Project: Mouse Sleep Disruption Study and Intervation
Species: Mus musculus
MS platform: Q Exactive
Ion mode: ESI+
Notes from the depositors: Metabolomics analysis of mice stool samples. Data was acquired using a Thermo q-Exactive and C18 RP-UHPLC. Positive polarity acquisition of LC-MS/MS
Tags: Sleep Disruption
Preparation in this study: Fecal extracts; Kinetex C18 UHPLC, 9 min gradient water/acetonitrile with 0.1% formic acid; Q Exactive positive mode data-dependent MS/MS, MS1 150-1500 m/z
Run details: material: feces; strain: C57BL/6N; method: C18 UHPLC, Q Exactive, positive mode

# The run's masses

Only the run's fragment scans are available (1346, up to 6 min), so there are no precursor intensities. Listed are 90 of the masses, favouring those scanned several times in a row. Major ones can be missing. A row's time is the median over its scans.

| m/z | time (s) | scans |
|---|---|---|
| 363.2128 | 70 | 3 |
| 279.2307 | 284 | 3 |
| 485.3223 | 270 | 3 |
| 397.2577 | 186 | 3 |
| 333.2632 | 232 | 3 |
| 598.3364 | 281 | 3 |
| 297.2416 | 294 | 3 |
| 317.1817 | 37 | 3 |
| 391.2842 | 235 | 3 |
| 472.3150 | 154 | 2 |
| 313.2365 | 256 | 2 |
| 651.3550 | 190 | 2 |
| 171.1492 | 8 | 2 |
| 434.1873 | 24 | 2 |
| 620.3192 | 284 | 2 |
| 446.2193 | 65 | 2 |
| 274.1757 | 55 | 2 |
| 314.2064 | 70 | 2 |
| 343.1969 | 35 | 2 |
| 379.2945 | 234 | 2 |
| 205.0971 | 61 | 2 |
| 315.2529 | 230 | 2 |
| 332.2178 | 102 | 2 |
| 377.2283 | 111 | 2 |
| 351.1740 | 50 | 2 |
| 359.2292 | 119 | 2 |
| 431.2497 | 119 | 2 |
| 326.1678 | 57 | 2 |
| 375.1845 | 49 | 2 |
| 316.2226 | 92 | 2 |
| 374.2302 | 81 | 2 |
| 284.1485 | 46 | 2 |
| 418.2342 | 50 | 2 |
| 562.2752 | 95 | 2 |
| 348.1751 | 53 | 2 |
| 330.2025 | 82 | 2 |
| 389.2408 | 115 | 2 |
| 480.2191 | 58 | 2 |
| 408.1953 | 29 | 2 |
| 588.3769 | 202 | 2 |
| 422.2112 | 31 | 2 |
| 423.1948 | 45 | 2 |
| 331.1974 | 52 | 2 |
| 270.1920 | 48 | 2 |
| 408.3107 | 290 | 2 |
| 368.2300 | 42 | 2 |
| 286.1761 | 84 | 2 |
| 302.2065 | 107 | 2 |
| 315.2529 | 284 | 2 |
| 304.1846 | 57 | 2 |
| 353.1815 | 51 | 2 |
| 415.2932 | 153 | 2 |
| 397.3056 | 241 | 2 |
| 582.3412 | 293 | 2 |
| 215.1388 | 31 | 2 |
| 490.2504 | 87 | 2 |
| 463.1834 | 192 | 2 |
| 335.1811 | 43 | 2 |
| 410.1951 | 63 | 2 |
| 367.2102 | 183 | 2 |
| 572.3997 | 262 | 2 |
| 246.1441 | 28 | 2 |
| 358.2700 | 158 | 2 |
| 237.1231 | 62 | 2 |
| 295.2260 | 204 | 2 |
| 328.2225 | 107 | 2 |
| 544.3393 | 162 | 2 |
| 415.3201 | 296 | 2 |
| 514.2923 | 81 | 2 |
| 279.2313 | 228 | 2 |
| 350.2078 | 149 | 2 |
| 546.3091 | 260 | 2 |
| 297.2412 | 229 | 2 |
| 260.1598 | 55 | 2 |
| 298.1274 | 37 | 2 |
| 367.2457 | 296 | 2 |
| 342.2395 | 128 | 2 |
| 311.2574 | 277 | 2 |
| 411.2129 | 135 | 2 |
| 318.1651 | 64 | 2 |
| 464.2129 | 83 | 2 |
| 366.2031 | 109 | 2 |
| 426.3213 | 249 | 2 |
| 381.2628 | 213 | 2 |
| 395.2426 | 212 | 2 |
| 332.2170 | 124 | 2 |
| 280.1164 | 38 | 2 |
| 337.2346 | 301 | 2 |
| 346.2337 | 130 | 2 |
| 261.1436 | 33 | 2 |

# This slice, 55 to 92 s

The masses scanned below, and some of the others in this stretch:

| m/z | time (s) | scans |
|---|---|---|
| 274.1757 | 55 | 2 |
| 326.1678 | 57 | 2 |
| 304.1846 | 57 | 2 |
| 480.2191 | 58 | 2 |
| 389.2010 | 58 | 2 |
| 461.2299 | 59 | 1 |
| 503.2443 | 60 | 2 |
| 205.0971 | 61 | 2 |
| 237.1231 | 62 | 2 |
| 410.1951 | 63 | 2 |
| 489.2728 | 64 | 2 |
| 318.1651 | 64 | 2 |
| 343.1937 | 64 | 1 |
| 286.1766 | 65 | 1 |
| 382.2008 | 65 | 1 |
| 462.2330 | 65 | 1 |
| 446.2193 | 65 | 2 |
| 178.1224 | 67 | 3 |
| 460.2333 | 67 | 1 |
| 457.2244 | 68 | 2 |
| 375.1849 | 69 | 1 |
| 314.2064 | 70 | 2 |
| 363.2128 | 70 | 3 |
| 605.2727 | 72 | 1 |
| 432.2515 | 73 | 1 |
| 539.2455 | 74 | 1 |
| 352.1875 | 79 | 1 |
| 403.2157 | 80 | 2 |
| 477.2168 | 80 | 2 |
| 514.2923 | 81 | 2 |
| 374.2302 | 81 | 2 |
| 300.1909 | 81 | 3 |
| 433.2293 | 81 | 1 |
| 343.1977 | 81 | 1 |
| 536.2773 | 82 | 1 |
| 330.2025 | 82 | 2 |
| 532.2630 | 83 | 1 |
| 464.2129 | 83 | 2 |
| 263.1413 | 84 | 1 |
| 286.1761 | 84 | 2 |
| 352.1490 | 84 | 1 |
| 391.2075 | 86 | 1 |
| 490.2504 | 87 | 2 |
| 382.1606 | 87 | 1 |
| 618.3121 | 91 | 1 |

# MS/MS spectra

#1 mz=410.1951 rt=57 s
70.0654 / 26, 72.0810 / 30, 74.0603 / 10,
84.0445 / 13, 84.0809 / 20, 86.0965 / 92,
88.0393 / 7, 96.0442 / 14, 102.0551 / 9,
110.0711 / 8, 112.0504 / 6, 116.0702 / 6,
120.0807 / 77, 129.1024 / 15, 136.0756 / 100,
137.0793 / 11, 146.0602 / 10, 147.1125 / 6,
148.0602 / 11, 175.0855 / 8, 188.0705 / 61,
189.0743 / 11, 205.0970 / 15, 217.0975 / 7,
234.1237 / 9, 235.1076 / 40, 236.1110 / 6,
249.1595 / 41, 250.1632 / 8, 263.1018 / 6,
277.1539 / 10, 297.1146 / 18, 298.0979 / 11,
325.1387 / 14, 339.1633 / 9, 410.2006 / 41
Fragments with one fitting formula: 147.1125 C6H15N2O2+, 116.0702 C5H10NO2+, 112.0504 C4H6N3O+, 110.0711 C5H8N3+, 102.0551 C4H8NO2+, 96.0442 C5H6NO+, 88.0393 C3H6NO2+, 86.0965 C5H12N+, 84.0809 C5H10N+, 84.0445 C4H6NO+, 74.0603 C3H8NO+, 72.0810 C4H10N+, 70.0654 C4H8N+.

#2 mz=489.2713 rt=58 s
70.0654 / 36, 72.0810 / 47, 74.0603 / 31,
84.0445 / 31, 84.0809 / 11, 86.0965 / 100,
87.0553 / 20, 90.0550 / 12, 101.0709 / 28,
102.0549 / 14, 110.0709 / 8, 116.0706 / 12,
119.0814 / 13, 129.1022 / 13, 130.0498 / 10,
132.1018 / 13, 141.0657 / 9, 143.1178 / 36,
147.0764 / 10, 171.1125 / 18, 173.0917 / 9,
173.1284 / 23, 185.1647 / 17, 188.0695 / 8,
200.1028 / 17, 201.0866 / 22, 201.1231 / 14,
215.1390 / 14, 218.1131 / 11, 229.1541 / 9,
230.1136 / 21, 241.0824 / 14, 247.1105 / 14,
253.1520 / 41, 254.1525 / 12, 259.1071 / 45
Fragments with one fitting formula: 173.1284 C8H17N2O2+, 173.0917 C7H13N2O3+, 147.0764 C5H11N2O3+, 143.1178 C7H15N2O+, 141.0657 C6H9N2O2+, 132.1018 C6H14NO2+, 130.0498 C5H8NO3+, 119.0814 C4H11N2O2+, 116.0706 C5H10NO2+, 110.0709 C5H8N3+, 102.0549 C4H8NO2+, 101.0709 C4H9N2O+, 90.0550 C3H8NO2+, 87.0553 C3H7N2O+, 86.0965 C5H12N+, 84.0809 C5H10N+, 84.0445 C4H6NO+, 74.0603 C3H8NO+, 72.0810 C4H10N+, 70.0654 C4H8N+.

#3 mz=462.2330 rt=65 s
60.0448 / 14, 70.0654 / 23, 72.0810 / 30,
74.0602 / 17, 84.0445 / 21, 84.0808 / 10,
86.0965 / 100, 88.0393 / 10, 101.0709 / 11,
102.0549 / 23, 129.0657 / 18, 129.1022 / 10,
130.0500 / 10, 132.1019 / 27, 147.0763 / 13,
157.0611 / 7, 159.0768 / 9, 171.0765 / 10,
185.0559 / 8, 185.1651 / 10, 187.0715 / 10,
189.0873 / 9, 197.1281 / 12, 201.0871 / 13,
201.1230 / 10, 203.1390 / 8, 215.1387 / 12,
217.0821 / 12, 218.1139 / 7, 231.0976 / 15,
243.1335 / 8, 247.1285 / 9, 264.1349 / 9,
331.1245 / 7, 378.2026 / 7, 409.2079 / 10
Fragments with one fitting formula: 171.0765 C7H11N2O3+, 147.0763 C5H11N2O3+, 132.1019 C6H14NO2+, 130.0500 C5H8NO3+, 129.0657 C5H9N2O2+, 102.0549 C4H8NO2+, 101.0709 C4H9N2O+, 88.0393 C3H6NO2+, 86.0965 C5H12N+, 84.0808 C5H10N+, 84.0445 C4H6NO+, 74.0602 C3H8NO+, 72.0810 C4H10N+, 70.0654 C4H8N+, 60.0448 C2H6NO+.

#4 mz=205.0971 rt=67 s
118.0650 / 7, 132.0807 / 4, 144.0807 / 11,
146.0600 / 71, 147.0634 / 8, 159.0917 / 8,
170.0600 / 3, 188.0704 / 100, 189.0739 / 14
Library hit: Tryptophan; C11H12N2O2; [M+H]+; NC(Cc1c[nH]c2ccccc12)C(=O)O. Ambiguous: O=C(O)CNCc1c[nH]c2ccccc12 fits too. Belongs to Indoles and derivatives.
Fragment ions:
  188.0704 C11H10NO2+ (loss of NH3)
  170.0600 C11H8NO+ (loss of H2O + NH3)
  159.0917 C10H11N2+ (loss of CH2O2)
  146.0600 C9H8NO+ (loss of C2H5NO)
  144.0807 C10H10N+ (loss of CH3NO2)
  132.0807 C9H10N+ (loss of C2H3NO2)
  118.0650 C8H8N+ (loss of C3H5NO2)

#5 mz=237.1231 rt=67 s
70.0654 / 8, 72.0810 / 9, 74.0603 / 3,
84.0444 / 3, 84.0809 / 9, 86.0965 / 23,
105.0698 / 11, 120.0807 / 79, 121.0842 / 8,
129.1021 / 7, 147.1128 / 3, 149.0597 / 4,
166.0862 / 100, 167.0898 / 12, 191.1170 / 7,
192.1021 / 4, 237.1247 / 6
Composition C12H17N2O3+; not identified further. (p = 1.00). Likely class: Carboxylic acids and derivatives.
Fragment ions:
  237.1247 precursor
  191.1170 C11H15N2O+ (loss of CH2O2)
  166.0862 C9H12NO2+ (loss of C3H5NO)
  105.0698 C8H9+ (loss of C4H8N2O3)
  86.0965 C5H12N+ (loss of C7H5NO3)
  84.0809 C5H10N+ (loss of C7H7NO3)
  72.0810 C4H10N+ (loss of C8H7NO3)
  70.0654 C4H8N+ (loss of C8H9NO3)

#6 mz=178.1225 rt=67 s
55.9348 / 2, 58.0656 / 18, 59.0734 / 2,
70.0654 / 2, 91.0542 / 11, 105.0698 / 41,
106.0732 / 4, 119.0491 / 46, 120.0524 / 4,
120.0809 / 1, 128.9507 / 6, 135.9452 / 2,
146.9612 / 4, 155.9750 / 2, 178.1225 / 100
Ion C11H16NO+, likely [M+H]+ of C11H15NO; structure open. (p = 0.99).
Fragment ions:
  178.1225 precursor
  119.0491 C8H7O+ (loss of C3H9N)
  105.0698 C8H9+ (loss of C3H7NO)
  91.0542 C7H7+ (loss of C4H9NO)
  70.0654 C4H8N+ (loss of C7H8O)
  58.0656 C3H8N+ (loss of C8H8O)
Chance of each structure:
  Metamfepramone, CC(C(=O)c1ccccc1)N(C)C as [M+H]+, p=34%
  [(E)-2-(4-hydroxyphenyl)ethenyl]-trimethylazanium, C[N+](C)(C)C=Cc1ccc(O)cc1 as [M]+, p=11%
  (2,2-dimethyl-3-nitrosopropyl)benzene, CC(C)(CN=O)Cc1ccccc1 as [M+H]+, p=7%
  other, p=48%

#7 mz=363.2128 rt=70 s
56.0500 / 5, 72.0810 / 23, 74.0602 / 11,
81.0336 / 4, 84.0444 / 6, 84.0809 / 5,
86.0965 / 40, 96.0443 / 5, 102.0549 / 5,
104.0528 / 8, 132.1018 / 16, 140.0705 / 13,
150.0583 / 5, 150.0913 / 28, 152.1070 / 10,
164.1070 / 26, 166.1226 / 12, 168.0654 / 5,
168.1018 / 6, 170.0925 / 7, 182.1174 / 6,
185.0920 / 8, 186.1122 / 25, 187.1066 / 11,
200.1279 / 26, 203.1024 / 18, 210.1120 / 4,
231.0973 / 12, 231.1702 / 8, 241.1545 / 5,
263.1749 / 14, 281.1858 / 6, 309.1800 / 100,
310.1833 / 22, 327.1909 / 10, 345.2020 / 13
Ion C16H31N2O7+, likely [M+H]+ of C16H30N2O7; structure open. (p = 0.94).
Fragment ions:
  345.2020 C16H29N2O6+ (loss of H2O)
  327.1909 C16H27N2O5+ (loss of 2 H2O)
  309.1800 C16H25N2O4+ (loss of 3 H2O)
  281.1858 C15H25N2O3+
  263.1749 C15H23N2O2+
  241.1545 C12H21N2O3+ (loss of C4H10O4)
  231.1702 C11H23N2O3+ (loss of C5H8O4)
  231.0973 C9H15N2O5+ (loss of C7H16O2)
  203.1024 C8H15N2O4+ (loss of C8H16O3)
  200.1279 C10H18NO3+ (loss of C6H13NO4)
  186.1122 C9H16NO3+ (loss of C7H15NO4)
  185.0920 C8H13N2O3+ (loss of C8H18O4)
  182.1174 C10H16NO2+ (loss of C6H15NO5)
  168.1018 C9H14NO2+ (loss of C7H17NO5)
  168.0654 C8H10NO3+
  166.1226 C10H16NO+ (loss of C6H15NO6)
  164.1070 C10H14NO+
  152.1070 C9H14NO+
  150.0913 C9H12NO+
  140.0705 C7H10NO2+
  132.1018 C6H14NO2+
  102.0549 C4H8NO2+
  96.0443 C5H6NO+
  86.0965 C5H12N+
  84.0809 C5H10N+
  84.0444 C4H6NO+
  81.0336 C5H5O+
  74.0602 C3H8NO+
  72.0810 C4H10N+
  56.0500 C3H6N+

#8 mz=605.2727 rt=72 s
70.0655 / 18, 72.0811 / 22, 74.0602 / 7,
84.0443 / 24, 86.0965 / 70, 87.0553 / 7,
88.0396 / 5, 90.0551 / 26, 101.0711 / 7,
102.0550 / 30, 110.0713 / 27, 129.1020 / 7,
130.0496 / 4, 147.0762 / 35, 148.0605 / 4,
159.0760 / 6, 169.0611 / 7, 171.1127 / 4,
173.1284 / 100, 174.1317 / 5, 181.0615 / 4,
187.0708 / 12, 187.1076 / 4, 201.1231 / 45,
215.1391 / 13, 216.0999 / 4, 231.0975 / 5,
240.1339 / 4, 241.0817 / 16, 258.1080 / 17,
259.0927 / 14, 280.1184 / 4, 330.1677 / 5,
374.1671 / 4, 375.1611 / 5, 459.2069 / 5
Ion C24H41N6O12+, likely [M+H]+ of C24H40N6O12; structure open. (p = 0.97). Likely class: Polypeptides.
Fragment ions:
  459.2069 C19H31N4O9+ (loss of C5H10N2O3)
  258.1080 C10H16N3O5+
  241.0817 C10H13N2O5+
  231.0975 C9H15N2O5+
  215.1391 C10H19N2O3+
  201.1231 C9H17N2O3+
  187.0708 C7H11N2O4+
  173.1284 C8H17N2O2+
  169.0611 C7H9N2O3+
  159.0760 C6H11N2O3+
  147.0762 C5H11N2O3+
  130.0496 C5H8NO3+
  110.0713 C5H8N3+
  102.0550 C4H8NO2+
  101.0711 C4H9N2O+
  90.0551 C3H8NO2+
  88.0396 C3H6NO2+
  87.0553 C3H7N2O+
  86.0965 C5H12N+
  84.0443 C4H6NO+
  74.0602 C3H8NO+
  72.0811 C4H10N+
  70.0655 C4H8N+

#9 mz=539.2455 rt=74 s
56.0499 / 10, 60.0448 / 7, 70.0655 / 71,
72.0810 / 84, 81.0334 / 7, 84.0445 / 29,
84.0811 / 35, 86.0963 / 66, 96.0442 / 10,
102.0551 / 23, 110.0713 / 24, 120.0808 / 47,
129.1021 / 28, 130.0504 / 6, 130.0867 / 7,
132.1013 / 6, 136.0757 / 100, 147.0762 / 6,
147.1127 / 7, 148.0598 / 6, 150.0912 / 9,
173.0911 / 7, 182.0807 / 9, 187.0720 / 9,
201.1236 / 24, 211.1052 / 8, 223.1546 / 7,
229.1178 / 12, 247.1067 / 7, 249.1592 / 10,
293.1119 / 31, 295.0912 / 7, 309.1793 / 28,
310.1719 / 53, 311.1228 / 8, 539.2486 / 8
Fragments with one fitting formula: 150.0912 C9H12NO+, 147.1127 C6H15N2O2+, 147.0762 C5H11N2O3+, 130.0867 C6H12NO2+, 130.0504 C5H8NO3+, 110.0713 C5H8N3+, 102.0551 C4H8NO2+, 86.0963 C5H12N+, 84.0811 C5H10N+, 84.0445 C4H6NO+, 81.0334 C5H5O+, 72.0810 C4H10N+, 70.0655 C4H8N+, 60.0448 C2H6NO+, 56.0499 C3H6N+. Tentative formulas, best first: C22H39N2O13+ 0.23.

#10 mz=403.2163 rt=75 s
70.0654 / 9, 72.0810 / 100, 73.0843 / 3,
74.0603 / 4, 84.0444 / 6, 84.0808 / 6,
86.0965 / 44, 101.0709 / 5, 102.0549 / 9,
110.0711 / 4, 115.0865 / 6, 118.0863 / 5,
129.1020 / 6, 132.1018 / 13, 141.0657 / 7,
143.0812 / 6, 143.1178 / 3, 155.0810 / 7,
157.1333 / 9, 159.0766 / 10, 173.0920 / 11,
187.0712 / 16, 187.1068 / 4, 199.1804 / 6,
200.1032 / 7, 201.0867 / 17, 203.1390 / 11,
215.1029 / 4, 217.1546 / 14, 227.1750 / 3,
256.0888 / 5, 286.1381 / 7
Ion C17H31N4O7+, likely [M+H]+ of C17H30N4O7; structure open. (p = 0.95).
Fragment ions:
  217.1546 C10H21N2O3+ (loss of C7H10N2O4)
  203.1390 C9H19N2O3+
  201.0867 C8H13N2O4+
  200.1032 C8H14N3O3+
  199.1804 C11H23N2O+
  187.1068 C8H15N2O3+
  187.0712 C7H11N2O4+
  173.0920 C7H13N2O3+
  159.0766 C6H11N2O3+
  157.1333 C8H17N2O+
  155.0810 C7H11N2O2+
  143.0812 C6H11N2O2+
  141.0657 C6H9N2O2+
  132.1018 C6H14NO2+
  118.0863 C5H12NO2+
  115.0865 C5H11N2O+
  110.0711 C5H8N3+
  102.0549 C4H8NO2+
  101.0709 C4H9N2O+
  86.0965 C5H12N+
  84.0808 C5H10N+
  84.0444 C4H6NO+
  72.0810 C4H10N+
  70.0654 C4H8N+

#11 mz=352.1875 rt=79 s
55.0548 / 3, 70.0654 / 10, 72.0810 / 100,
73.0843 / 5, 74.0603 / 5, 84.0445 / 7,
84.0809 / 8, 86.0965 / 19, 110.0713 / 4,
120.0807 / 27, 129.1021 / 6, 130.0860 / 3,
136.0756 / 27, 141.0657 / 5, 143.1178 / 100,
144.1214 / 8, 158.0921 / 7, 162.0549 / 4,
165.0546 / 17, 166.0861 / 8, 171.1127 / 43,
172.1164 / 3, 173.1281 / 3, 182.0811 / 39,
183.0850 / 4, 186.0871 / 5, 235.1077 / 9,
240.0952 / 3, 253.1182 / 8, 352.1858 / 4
Ion C17H26N3O5+, likely [M+H]+ of C17H25N3O5; structure open. (p = 0.95). Likely class: Polypeptides.
Fragment ions:
  352.1858 precursor
  253.1182 C12H17N2O4+ (loss of C5H9NO)
  235.1077 C12H15N2O3+ (loss of C5H11NO2)
  186.0871 C7H12N3O3+ (loss of C10H14O2)
  182.0811 C9H12NO3+ (loss of C8H14N2O2)
  171.1127 C8H15N2O2+ (loss of C9H11NO3)
  166.0861 C9H12NO2+ (loss of C8H14N2O3)
  165.0546 C9H9O3+ (loss of C8H17N3O2)
  158.0921 C6H12N3O2+ (loss of C11H14O3)
  143.1178 C7H15N2O+
  141.0657 C6H9N2O2+
  110.0713 C5H8N3+
  86.0965 C5H12N+
  84.0809 C5H10N+
  84.0445 C4H6NO+
  74.0603 C3H8NO+
  72.0810 C4H10N+
  70.0654 C4H8N+
Chance of each structure for C17H25N3O5 [M+H]+:
  Ala-Val-Tyr, CC(N)C(=O)NC(C(=O)NC(Cc1ccc(O)cc1)C(=O)O)C(C)C, p=51%
  Val-Ala-Tyr, CC(NC(=O)C(N)C(C)C)C(=O)NC(Cc1ccc(O)cc1)C(=O)O, p=10%
  Gly-Leu-Tyr, CC(C)CC(NC(=O)CN)C(=O)NC(Cc1ccc(O)cc1)C(=O)O, p=8%
  other, p=31%

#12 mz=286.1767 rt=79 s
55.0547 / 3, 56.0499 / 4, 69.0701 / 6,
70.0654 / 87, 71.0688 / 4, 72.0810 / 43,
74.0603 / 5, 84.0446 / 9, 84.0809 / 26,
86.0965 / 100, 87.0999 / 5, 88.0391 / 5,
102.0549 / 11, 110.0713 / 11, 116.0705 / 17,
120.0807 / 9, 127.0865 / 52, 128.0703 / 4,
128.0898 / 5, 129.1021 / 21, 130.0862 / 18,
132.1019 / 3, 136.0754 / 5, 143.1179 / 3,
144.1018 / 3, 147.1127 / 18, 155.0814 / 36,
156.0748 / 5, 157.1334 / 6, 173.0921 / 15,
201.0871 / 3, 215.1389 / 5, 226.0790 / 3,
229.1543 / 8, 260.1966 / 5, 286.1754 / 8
Ion C13H24N3O4+, likely [M+H]+ of C13H23N3O4; structure open. (p = 0.95).
Fragment ions:
  286.1754 precursor
  229.1543 C11H21N2O3+ (loss of C2H3NO)
  215.1389 C10H19N2O3+ (loss of C3H5NO)
  173.0921 C7H13N2O3+ (loss of C6H11NO)
  157.1334 C8H17N2O+ (loss of C5H7NO3)
  155.0814 C7H11N2O2+ (loss of C6H13NO2)
  147.1127 C6H15N2O2+ (loss of C7H9NO2)
  130.0862 C6H12NO2+ (loss of C7H12N2O2)
  127.0865 C6H11N2O+ (loss of C7H13NO3)
  116.0705 C5H10NO2+ (loss of C8H14N2O2)
  110.0713 C5H8N3+ (loss of C8H16O4)
  102.0549 C4H8NO2+ (loss of C9H16N2O2)
  88.0391 C3H6NO2+ (loss of C10H18N2O2)
  86.0965 C5H12N+
  84.0809 C5H10N+
  84.0446 C4H6NO+
  74.0603 C3H8NO+
  72.0810 C4H10N+
  70.0654 C4H8N+
  69.0701 C5H9+
Chance of each structure for C13H23N3O4 [M+H]+:
  Gly-Pro-Ile, CCC(C)C(NC(=O)C1CCCN1C(=O)CN)C(=O)O, p=15%
  Gly-Pro-Leu, CC(C)CC(NC(=O)C1CCCN1C(=O)CN)C(=O)O, p=10%
  other, p=75%

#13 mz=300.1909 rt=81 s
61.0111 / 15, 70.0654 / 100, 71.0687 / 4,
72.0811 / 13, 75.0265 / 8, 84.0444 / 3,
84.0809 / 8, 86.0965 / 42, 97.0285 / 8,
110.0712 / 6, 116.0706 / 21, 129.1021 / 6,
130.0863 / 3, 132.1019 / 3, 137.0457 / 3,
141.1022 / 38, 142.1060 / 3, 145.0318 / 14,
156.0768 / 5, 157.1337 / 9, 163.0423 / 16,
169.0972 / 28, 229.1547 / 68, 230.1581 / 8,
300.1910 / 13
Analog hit: diprotin A | CCC(C)C(N)C(=O)N1CCCC1C(=O)NC(C(=O)O)C(C)CC | [M+H]+ | delta -42.0470 | -C3H6. Ion C14H26N3O4+, neutral C14H25N3O4. The scaffold is a hypothesis.
Fragment ions:
  300.1910 precursor
  229.1547 C11H21N2O3+ (loss of C3H5NO)
  169.0972 C8H13N2O2+ (loss of C6H13NO2)
  141.1022 C7H13N2O+ (loss of C7H13NO3)
  132.1019 C6H14NO2+ (loss of C8H12N2O2)
  116.0706 C5H10NO2+ (loss of C9H16N2O2)
  86.0965 C5H12N+
  84.0809 C5H10N+
  84.0444 C4H6NO+
  72.0811 C4H10N+
  70.0654 C4H8N+

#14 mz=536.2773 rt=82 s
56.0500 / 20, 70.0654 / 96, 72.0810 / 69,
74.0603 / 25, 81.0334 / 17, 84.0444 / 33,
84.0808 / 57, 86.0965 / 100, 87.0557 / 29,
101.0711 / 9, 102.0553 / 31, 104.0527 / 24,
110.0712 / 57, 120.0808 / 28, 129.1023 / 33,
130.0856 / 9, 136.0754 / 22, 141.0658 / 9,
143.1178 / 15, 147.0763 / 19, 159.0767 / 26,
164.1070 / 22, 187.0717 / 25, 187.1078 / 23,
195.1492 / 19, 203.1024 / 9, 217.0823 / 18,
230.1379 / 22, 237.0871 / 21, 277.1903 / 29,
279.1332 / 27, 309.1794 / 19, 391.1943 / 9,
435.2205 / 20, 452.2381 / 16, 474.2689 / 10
Fragments with one fitting formula: 164.1070 C10H14NO+, 159.0767 C6H11N2O3+, 147.0763 C5H11N2O3+, 143.1178 C7H15N2O+, 141.0658 C6H9N2O2+, 110.0712 C5H8N3+, 102.0553 C4H8NO2+, 101.0711 C4H9N2O+, 87.0557 C3H7N2O+, 86.0965 C5H12N+, 84.0808 C5H10N+, 84.0444 C4H6NO+, 81.0334 C5H5O+, 74.0603 C3H8NO+, 72.0810 C4H10N+, 70.0654 C4H8N+, 56.0500 C3H6N+. Tentative formulas, best first: C27H42N3O6S+ 0.22.

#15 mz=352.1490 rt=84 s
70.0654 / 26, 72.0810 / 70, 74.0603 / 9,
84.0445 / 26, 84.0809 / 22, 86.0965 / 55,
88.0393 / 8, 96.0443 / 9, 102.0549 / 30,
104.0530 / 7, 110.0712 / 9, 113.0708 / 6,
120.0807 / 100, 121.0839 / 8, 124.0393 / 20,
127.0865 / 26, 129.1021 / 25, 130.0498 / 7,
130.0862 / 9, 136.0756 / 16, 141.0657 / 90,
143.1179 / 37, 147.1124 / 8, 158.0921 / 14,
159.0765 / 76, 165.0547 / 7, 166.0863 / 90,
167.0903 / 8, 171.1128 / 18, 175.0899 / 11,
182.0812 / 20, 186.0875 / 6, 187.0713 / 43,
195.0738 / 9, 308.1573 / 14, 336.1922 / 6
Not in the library, but it fragments like Glu-Val-Phe (CC(C)C(NC(=O)C(N)CCC(=O)O)C(=O)NC(Cc1ccccc1)C(=O)O) offset by -42.0470 = -C3H6. Ion C16H22N3O6+, neutral C16H21N3O6. The scaffold is a hypothesis.
Fragment ions:
  187.0713 C7H11N2O4+ (loss of C9H11NO2)
  171.1128 C8H15N2O2+ (loss of C8H7NO4)
  166.0863 C9H12NO2+ (loss of C7H10N2O4)
  159.0765 C6H11N2O3+ (loss of C10H11NO3)
  143.1179 C7H15N2O+
  141.0657 C6H9N2O2+
  130.0498 C5H8NO3+
  124.0393 C6H6NO2+
  113.0708 C5H9N2O+
  110.0712 C5H8N3+
  102.0549 C4H8NO2+
  96.0443 C5H6NO+
  86.0965 C5H12N+
  84.0809 C5H10N+
  84.0445 C4H6NO+
  74.0603 C3H8NO+
  72.0810 C4H10N+
  70.0654 C4H8N+

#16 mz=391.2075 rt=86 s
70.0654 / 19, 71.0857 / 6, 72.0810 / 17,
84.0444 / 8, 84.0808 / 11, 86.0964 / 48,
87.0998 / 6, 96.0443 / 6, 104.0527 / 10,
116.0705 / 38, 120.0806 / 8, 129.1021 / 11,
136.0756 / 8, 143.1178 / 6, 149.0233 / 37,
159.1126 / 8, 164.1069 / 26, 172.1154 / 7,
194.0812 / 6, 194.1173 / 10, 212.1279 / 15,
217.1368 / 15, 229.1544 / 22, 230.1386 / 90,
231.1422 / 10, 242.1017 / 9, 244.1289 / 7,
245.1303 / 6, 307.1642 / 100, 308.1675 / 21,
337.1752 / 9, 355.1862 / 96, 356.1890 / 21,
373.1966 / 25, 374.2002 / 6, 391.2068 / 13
Ion C17H31N2O8+, likely [M+H]+ of C17H30N2O8; structure open. (p = 0.94). Likely class: Carboxylic acids and derivatives.
Fragment ions:
  391.2068 precursor
  373.1966 C17H29N2O7+ (loss of H2O)
  355.1862 C17H27N2O6+ (loss of 2 H2O)
  337.1752 C17H25N2O5+ (loss of 3 H2O)
  307.1642 C16H23N2O4+
  242.1017 C11H16NO5+ (loss of C6H15NO3)
  230.1386 C11H20NO4+ (loss of C6H11NO4)
  229.1544 C11H21N2O3+ (loss of C6H10O5)
  212.1279 C11H18NO3+ (loss of C6H13NO5)
  194.1173 C11H16NO2+ (loss of C6H15NO6)
  194.0812 C10H12NO3+
  164.1069 C10H14NO+
  159.1126 C7H15N2O2+
  149.0233 C8H5O3+
  143.1178 C7H15N2O+
  116.0705 C5H10NO2+
  96.0443 C5H6NO+
  86.0964 C5H12N+
  84.0808 C5H10N+
  84.0444 C4H6NO+
  72.0810 C4H10N+
  71.0857 C5H11+
  70.0654 C4H8N+
Chance of each structure for C17H30N2O8 [M+H]+:
  CC(C)CC(NCC(=O)C(O)C(O)C(O)CO)C(=O)N1CCCC1C(=O)O (in silico), p=15%
  other, p=85%

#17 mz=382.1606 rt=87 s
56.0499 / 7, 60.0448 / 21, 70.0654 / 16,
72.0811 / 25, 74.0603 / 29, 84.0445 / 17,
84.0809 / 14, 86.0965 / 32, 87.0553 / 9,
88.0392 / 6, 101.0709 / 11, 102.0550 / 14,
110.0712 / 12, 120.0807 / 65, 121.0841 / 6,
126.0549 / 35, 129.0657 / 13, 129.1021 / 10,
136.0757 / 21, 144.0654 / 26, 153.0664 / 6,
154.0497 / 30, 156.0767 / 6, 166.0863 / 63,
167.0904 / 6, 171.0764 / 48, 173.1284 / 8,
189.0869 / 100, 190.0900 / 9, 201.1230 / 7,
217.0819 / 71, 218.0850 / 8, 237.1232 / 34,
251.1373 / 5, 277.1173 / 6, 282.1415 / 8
Ion C17H24N3O7+, likely [M+H]+ of C17H23N3O7; structure open. (p = 0.99).
Fragment ions:
  277.1173 C14H17N2O4+ (loss of C3H7NO3)
  237.1232 C12H17N2O3+ (loss of C5H7NO4)
  217.0819 C8H13N2O5+ (loss of C9H11NO2)
  201.1230 C9H17N2O3+ (loss of C8H7NO4)
  189.0869 C7H13N2O4+ (loss of C10H11NO3)
  173.1284 C8H17N2O2+
  171.0764 C7H11N2O3+
  166.0863 C9H12NO2+
  156.0767 C6H10N3O2+
  154.0497 C7H8NO3+
  153.0664 C7H9N2O2+
  144.0654 C6H10NO3+
  129.0657 C5H9N2O2+
  126.0549 C6H8NO2+
  110.0712 C5H8N3+
  102.0550 C4H8NO2+
  101.0709 C4H9N2O+
  88.0392 C3H6NO2+
  87.0553 C3H7N2O+
  86.0965 C5H12N+
  84.0809 C5H10N+
  84.0445 C4H6NO+
  74.0603 C3H8NO+
  72.0811 C4H10N+
  70.0654 C4H8N+
  60.0448 C2H6NO+
  56.0499 C3H6N+
Chance of each structure for C17H23N3O7 [M+H]+:
  Ser-Glu-Phe, NC(CO)C(=O)NC(CCC(=O)O)C(=O)NC(Cc1ccccc1)C(=O)O, p=48%
  other, p=52%

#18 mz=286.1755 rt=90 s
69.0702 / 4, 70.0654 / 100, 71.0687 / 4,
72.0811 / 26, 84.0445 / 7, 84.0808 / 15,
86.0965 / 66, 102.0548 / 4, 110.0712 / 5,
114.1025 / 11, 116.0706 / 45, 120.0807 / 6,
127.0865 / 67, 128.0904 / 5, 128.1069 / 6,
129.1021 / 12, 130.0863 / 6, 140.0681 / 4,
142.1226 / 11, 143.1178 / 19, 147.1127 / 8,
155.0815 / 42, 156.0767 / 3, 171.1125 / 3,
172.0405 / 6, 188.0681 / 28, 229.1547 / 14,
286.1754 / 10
Ion C13H24N3O4+, likely [M+H]+ of C13H23N3O4; structure open. (p = 0.96).
Fragment ions:
  286.1754 precursor
  229.1547 C11H21N2O3+ (loss of C2H3NO)
  155.0815 C7H11N2O2+ (loss of C6H13NO2)
  147.1127 C6H15N2O2+ (loss of C7H9NO2)
  143.1178 C7H15N2O+ (loss of C6H9NO3)
  142.1226 C8H16NO+ (loss of C5H8N2O3)
  130.0863 C6H12NO2+ (loss of C7H12N2O2)
  128.1069 C7H14NO+ (loss of C6H10N2O3)
  127.0865 C6H11N2O+ (loss of C7H13NO3)
  116.0706 C5H10NO2+ (loss of C8H14N2O2)
  114.1025 C5H12N3+ (loss of C8H12O4)
  110.0712 C5H8N3+ (loss of C8H16O4)
  86.0965 C5H12N+
  84.0808 C5H10N+
  84.0445 C4H6NO+
  72.0811 C4H10N+
  70.0654 C4H8N+
Chance of each structure for C13H23N3O4 [M+H]+:
  Gly-Pro-Ile, CCC(C)C(NC(=O)C1CCCN1C(=O)CN)C(=O)O, p=15%
  Gly-Pro-Leu, CC(C)CC(NC(=O)C1CCCN1C(=O)CN)C(=O)O, p=10%
  other, p=75%

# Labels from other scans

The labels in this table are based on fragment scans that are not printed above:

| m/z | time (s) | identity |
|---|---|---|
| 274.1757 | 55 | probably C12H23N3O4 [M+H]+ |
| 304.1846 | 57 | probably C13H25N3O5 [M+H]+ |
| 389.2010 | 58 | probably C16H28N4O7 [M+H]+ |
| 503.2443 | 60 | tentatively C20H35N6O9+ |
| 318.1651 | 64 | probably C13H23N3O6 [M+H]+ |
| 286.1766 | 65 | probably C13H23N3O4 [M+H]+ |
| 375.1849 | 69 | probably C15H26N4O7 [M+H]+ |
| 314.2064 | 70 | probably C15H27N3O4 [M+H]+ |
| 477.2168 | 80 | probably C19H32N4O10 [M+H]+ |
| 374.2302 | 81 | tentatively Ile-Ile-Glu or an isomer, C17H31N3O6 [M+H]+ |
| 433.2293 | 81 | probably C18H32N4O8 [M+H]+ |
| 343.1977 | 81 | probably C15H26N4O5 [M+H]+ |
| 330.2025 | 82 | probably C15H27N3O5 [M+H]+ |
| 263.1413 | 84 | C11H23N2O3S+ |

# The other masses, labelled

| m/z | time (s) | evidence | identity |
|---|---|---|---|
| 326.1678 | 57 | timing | probably [M+Na]+ of the molecule that gives 304.1846 (C13H25N3O5) |
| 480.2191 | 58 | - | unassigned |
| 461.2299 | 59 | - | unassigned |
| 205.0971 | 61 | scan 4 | putatively Tryptophan or an isomer, C11H12N2O2 [M+H]+ |
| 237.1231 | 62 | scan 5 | C12H17N2O3+ |
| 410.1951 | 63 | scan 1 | unassigned |
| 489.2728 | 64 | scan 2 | unassigned |
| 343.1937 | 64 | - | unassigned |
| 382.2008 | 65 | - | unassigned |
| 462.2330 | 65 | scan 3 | unassigned |
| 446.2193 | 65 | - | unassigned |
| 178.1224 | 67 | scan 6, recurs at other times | probably C11H15NO [M+H]+ (perhaps background, or a peak's tail) |
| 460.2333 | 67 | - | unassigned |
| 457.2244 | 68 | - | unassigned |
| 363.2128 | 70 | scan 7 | probably C16H30N2O7 [M+H]+ |
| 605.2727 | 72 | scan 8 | probably C24H40N6O12 [M+H]+ |
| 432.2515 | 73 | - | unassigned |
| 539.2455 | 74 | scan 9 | unassigned |
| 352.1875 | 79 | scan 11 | probably C17H25N3O5 [M+H]+ |
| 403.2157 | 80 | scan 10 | probably C17H30N4O7 [M+H]+ |
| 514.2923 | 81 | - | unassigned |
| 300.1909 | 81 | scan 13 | probably C14H25N3O4 [M+H]+ |
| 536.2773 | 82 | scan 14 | unassigned |
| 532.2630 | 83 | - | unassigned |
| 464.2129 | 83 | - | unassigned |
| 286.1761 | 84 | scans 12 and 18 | probably C13H23N3O4 [M+H]+ |
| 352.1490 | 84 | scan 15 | C16H22N3O6+ |
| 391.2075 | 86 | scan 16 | probably C17H30N2O8 [M+H]+ |
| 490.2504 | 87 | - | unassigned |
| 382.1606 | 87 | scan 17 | probably C17H23N3O7 [M+H]+ |
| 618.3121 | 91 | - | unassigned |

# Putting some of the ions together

- At 57 s, 2 masses probably come from one molecule, C13H25N3O5: 304.1846 [M+H]+ and 326.1678 [M+Na]+.